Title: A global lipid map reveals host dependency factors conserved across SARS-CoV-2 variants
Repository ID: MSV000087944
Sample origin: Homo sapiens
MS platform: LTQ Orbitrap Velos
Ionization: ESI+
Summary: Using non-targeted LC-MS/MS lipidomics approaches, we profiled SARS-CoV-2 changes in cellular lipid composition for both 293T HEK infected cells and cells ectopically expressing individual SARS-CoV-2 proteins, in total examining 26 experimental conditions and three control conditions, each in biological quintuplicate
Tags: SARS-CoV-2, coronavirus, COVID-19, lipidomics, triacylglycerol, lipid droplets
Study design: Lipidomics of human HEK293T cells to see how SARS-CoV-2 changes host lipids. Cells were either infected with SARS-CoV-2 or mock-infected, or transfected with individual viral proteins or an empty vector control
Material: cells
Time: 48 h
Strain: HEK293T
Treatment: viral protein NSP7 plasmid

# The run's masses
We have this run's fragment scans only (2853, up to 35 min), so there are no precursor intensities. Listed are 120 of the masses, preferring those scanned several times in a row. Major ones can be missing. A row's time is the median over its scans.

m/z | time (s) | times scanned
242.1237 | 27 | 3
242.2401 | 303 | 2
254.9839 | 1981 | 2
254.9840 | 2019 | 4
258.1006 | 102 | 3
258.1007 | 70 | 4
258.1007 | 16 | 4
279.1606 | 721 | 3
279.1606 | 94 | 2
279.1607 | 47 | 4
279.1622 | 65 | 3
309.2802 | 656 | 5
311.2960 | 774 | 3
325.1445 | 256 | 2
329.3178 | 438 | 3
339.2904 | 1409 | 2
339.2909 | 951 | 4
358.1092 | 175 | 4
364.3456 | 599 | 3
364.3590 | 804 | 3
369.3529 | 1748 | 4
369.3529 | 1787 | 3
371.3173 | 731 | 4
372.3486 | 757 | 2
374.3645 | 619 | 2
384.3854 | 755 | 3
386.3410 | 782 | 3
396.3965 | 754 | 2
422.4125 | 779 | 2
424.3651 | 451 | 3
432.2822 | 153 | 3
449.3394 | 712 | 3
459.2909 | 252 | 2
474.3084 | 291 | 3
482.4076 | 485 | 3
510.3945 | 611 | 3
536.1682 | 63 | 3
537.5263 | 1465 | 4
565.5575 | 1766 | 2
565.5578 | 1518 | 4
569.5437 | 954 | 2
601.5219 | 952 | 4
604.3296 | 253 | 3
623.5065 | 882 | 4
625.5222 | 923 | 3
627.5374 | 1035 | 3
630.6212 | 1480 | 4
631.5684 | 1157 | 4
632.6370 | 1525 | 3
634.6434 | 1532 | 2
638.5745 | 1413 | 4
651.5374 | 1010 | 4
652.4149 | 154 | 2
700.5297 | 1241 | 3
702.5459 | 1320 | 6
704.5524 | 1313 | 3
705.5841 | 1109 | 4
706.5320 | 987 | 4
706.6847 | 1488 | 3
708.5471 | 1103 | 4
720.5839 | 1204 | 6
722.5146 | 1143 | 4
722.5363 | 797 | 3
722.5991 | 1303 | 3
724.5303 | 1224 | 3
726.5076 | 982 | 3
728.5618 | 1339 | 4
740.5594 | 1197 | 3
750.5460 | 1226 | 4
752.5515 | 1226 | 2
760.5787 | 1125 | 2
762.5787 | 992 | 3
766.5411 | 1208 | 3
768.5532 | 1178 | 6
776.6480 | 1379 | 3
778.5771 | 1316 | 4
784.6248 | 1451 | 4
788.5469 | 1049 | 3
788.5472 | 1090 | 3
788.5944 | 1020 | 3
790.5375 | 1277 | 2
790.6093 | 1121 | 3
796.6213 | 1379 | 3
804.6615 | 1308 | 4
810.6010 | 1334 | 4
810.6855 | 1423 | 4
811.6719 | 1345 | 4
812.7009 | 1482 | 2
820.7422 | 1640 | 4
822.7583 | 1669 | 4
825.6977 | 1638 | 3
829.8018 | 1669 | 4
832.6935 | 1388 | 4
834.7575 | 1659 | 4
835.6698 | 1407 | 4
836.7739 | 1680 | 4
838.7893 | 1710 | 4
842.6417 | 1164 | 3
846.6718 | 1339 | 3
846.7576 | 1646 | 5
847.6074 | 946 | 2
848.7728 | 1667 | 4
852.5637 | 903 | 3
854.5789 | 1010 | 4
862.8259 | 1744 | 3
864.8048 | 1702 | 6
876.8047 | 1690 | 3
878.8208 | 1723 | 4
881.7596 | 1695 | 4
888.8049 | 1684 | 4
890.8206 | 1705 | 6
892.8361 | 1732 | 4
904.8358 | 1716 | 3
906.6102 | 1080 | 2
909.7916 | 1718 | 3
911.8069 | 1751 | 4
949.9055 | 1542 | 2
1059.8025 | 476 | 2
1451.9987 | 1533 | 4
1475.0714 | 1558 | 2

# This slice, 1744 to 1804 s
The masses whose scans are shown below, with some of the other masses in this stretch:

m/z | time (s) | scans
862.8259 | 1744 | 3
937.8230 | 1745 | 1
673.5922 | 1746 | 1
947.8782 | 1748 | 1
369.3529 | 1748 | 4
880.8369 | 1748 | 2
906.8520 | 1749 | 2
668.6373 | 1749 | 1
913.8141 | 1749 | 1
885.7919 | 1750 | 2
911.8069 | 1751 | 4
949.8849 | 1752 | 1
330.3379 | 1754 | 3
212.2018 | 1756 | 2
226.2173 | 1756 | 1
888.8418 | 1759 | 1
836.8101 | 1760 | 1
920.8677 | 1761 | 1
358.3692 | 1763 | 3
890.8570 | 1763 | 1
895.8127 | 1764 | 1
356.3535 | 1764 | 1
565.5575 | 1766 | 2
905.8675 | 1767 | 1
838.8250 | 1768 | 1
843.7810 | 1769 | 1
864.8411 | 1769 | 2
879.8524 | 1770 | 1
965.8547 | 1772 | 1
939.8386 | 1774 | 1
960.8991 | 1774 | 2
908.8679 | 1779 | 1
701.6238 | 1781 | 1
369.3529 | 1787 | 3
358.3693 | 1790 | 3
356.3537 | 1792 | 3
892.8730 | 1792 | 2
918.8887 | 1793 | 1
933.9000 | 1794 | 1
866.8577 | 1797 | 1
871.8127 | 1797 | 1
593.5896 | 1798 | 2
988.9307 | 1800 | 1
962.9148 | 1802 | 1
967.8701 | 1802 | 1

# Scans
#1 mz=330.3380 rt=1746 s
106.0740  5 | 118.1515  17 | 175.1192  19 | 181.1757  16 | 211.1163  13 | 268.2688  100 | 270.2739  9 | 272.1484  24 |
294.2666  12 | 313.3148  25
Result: Tentative composition C20H44NO2+. Much of the strong signal is not assigned to this ion.

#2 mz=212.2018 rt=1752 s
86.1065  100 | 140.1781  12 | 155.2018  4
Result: Tentative composition C13H26NO+. Much of the strong signal is not assigned to this ion.

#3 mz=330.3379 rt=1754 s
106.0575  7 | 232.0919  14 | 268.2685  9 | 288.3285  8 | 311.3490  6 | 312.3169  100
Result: Tentative composition C20H44NO2+. Much of the strong signal is not assigned to this ion.

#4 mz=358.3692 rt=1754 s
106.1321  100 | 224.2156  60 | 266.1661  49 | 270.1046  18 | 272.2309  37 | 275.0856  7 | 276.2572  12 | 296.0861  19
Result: Tentative composition C22H48NO2+.

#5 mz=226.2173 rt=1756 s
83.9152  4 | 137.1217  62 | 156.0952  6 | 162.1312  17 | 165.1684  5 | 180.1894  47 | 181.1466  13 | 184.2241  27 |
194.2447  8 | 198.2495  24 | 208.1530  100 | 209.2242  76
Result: Tentative composition C14H28NO+. This scan alone may not settle the call. Much of the strong signal is not assigned to this ion.

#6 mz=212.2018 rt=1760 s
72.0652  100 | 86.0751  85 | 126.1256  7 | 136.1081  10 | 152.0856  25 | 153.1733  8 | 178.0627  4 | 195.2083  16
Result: Tentative composition C13H26NO+. This scan alone may not settle the call. Much of the strong signal is not assigned to this ion.

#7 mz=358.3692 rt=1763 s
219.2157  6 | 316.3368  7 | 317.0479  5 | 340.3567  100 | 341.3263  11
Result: Tentative composition C22H48NO2+.

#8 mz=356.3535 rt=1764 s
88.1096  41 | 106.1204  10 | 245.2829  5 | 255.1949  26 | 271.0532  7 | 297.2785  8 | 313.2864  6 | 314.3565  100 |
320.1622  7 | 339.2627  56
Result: Tentative composition C22H46NO2+. Much of the strong signal is not assigned to this ion.

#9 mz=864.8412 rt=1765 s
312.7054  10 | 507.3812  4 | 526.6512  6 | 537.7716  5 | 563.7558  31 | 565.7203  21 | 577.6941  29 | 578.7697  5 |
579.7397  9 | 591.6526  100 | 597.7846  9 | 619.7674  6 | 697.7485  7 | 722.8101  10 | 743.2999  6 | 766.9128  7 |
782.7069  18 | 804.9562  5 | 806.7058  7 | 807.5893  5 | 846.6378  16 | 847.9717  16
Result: Tentative composition C55H110NO5+. This scan alone may not settle the call.

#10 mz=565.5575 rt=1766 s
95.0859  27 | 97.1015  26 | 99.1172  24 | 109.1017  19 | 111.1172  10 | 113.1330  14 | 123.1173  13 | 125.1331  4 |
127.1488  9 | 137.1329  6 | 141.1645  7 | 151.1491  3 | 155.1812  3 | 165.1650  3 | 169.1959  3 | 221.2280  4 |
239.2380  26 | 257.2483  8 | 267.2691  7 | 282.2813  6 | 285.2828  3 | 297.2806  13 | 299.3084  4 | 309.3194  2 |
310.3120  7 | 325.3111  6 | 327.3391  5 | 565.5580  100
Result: Tentative formulas, best first: C37H73O3+ 0.85. If right, neutral C37H72O3, [M+H]+. Under C37H73O3+: fragment formulas: 325.3111 C21H41O2+, 297.2806 C19H37O2+, 267.2691 C18H35O+, 257.2483 C16H33O2+, 239.2380 C16H31O+, 221.2280 C16H29+, 169.1959 C12H25+, 165.1650 C12H21+, 151.1491 C11H19+, 141.1645 C10H21+, 137.1329 C10H17+, 127.1488 C9H19+, 125.1331 C9H17+, 123.1173 C9H15+, 113.1330 C8H17+, 111.1172 C8H15+, 109.1017 C8H13+, 99.1172 C7H15+, 97.1015 C7H13+, 95.0859 C7H11+.

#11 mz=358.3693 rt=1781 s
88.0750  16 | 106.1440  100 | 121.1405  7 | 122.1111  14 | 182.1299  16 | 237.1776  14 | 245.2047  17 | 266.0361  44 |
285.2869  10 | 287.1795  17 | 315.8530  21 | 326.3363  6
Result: Tentative composition C22H48NO2+.

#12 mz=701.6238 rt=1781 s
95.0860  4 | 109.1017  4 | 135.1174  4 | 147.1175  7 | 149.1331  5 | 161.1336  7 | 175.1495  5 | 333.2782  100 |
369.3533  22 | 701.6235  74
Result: Tentatively the lipid CE 20:1 (C47H82O2, [M+Na]+). Estimated probability 0.58.
Assigned peaks:
  95.0860 C7H11+
  109.1017 C8H13+
  135.1174 C10H15+
  147.1175 C11H15+
  149.1331 C11H17+
  161.1336 C12H17+
  175.1495 C13H19+
  333.2782 C20H38NaO2+
  369.3533 C27H45+
  701.6235 C47H82NaO2+ (precursor)

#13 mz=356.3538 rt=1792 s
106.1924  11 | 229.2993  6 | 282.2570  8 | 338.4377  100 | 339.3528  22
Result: Composition C22H46NO2+; not identified further. Much of the strong signal is not assigned to this ion.

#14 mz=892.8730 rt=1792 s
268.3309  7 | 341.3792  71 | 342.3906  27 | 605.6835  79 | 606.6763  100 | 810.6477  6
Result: Tentative composition C57H114NO5+.

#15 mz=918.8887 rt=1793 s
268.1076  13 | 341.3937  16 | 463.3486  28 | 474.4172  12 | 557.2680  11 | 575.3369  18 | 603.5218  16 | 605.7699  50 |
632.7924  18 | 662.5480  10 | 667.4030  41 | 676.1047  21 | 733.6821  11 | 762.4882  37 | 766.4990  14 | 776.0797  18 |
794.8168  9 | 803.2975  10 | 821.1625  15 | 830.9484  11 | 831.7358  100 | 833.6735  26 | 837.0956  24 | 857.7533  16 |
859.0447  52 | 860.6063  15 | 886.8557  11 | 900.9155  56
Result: Tentative composition C59H116NO5+. This scan alone may not settle the call.

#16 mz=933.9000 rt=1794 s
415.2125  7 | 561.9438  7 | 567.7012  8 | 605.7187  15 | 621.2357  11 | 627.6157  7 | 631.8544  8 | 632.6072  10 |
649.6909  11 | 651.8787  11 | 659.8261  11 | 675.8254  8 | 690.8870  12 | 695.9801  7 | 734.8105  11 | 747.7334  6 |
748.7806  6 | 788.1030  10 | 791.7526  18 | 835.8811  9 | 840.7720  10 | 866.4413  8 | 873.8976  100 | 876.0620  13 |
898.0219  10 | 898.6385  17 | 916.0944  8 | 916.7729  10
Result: Tentative composition C59H117N2O5+. Another ion of the same compound would help confirm this.

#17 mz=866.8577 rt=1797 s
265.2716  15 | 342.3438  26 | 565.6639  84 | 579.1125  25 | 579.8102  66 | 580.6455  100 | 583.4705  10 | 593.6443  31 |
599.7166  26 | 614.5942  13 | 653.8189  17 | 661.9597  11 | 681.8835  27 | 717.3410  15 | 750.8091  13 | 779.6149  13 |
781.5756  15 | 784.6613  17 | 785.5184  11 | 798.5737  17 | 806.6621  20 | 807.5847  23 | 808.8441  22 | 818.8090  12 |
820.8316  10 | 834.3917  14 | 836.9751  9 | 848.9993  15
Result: Tentative composition C55H112NO5+. This scan alone may not settle the call.

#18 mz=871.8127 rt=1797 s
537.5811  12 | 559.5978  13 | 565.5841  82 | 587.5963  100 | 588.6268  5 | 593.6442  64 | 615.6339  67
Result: Tentative composition C55H108NaO5+. Another ion of the same compound would help confirm this.

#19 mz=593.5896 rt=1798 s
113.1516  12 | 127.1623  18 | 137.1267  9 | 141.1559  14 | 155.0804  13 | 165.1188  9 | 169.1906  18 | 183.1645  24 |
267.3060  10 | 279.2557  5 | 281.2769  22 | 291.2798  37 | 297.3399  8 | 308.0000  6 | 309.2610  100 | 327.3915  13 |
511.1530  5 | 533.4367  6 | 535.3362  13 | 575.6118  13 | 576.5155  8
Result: Tentative composition C39H77O3+. This scan alone may not settle the call. Much of the strong signal is not assigned to this ion.

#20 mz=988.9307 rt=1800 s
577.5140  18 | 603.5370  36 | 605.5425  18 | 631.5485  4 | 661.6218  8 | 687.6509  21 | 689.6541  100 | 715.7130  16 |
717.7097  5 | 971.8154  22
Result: Composition C63H122NO6+; not identified further.

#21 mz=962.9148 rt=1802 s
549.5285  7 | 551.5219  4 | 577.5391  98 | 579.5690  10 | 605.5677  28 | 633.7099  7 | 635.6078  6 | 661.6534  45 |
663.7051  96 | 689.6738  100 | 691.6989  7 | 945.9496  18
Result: Composition C61H120NO6+; not identified further. This scan alone may not settle the call.

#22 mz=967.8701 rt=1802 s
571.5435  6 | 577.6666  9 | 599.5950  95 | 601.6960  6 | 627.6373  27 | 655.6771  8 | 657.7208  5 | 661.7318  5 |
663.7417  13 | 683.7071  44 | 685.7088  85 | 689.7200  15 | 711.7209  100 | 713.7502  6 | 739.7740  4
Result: Tentative composition C61H116NaO6+. Another ion of the same compound would help confirm this.

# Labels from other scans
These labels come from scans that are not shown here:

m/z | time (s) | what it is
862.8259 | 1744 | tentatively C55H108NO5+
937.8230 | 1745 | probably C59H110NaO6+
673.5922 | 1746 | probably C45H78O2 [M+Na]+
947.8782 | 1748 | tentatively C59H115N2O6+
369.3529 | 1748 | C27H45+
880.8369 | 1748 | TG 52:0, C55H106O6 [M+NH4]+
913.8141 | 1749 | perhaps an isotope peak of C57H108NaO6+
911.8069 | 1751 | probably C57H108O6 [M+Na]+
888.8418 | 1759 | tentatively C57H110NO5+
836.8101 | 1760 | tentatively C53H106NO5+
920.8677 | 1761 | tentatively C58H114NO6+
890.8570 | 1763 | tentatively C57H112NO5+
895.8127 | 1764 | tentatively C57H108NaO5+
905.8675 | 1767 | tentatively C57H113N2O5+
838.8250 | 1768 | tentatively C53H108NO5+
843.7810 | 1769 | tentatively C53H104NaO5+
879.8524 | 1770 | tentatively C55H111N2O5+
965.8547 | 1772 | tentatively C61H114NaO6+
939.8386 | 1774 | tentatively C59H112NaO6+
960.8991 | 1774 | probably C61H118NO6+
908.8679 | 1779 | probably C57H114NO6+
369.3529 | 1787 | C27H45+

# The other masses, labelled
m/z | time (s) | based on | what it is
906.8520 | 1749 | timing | probably [M+NH4]+ of the molecule that gives 911.8069 (C57H108O6)
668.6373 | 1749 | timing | probably [M+NH4]+ of the molecule that gives 673.5922 (C45H78O2)
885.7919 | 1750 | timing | probably [M+Na]+ of the molecule that gives 880.8369 (TG 52:0)
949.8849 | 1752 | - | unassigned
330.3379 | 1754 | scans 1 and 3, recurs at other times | tentatively C20H44NO2+ (the spectrum may be mixed) (perhaps background, or a peak's tail)
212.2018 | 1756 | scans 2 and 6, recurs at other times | tentatively C13H26NO+ (the spectrum may be mixed) (perhaps background, or a peak's tail)
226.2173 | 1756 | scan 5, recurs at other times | tentatively C14H28NO+ (the spectrum may be mixed) (perhaps background, or a peak's tail)
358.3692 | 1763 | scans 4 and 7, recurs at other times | tentatively C22H48NO2+ (perhaps background, or a peak's tail)
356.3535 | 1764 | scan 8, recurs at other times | tentatively C22H46NO2+ (the spectrum may be mixed) (perhaps background, or a peak's tail)
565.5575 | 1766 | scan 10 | unassigned
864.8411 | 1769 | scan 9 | tentatively C55H110NO5+
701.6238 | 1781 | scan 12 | tentatively CE 20:1, C47H82O2 [M+Na]+
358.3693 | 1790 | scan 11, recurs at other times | tentatively C22H48NO2+ (perhaps background, or a peak's tail)
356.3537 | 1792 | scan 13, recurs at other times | probably C22H46NO2+ (the spectrum may be mixed) (perhaps background, or a peak's tail)
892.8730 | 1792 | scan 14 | tentatively C57H114NO5+
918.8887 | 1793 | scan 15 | tentatively C59H116NO5+
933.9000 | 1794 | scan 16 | tentatively C59H117N2O5+
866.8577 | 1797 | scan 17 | tentatively C55H112NO5+
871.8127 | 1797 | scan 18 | tentatively C55H108NaO5+
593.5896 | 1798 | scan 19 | tentatively C39H77O3+ (the spectrum may be mixed)
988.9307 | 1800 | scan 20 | probably C63H122NO6+
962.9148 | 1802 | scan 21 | probably C61H120NO6+
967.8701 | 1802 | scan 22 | tentatively C61H116NaO6+

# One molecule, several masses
- At 1746 s, 2 masses probably come from one molecule, C45H78O2: 673.5922 [M+Na]+ and 668.6373 [M+NH4]+.
- At 1748 s, 2 masses probably come from one molecule, TG 52:0 (C55H106O6): 880.8369 [M+NH4]+ and 885.7919 [M+Na]+.
- At 1751 s, 2 masses probably come from one molecule, C57H108O6: 911.8069 [M+Na]+ and 906.8520 [M+NH4]+.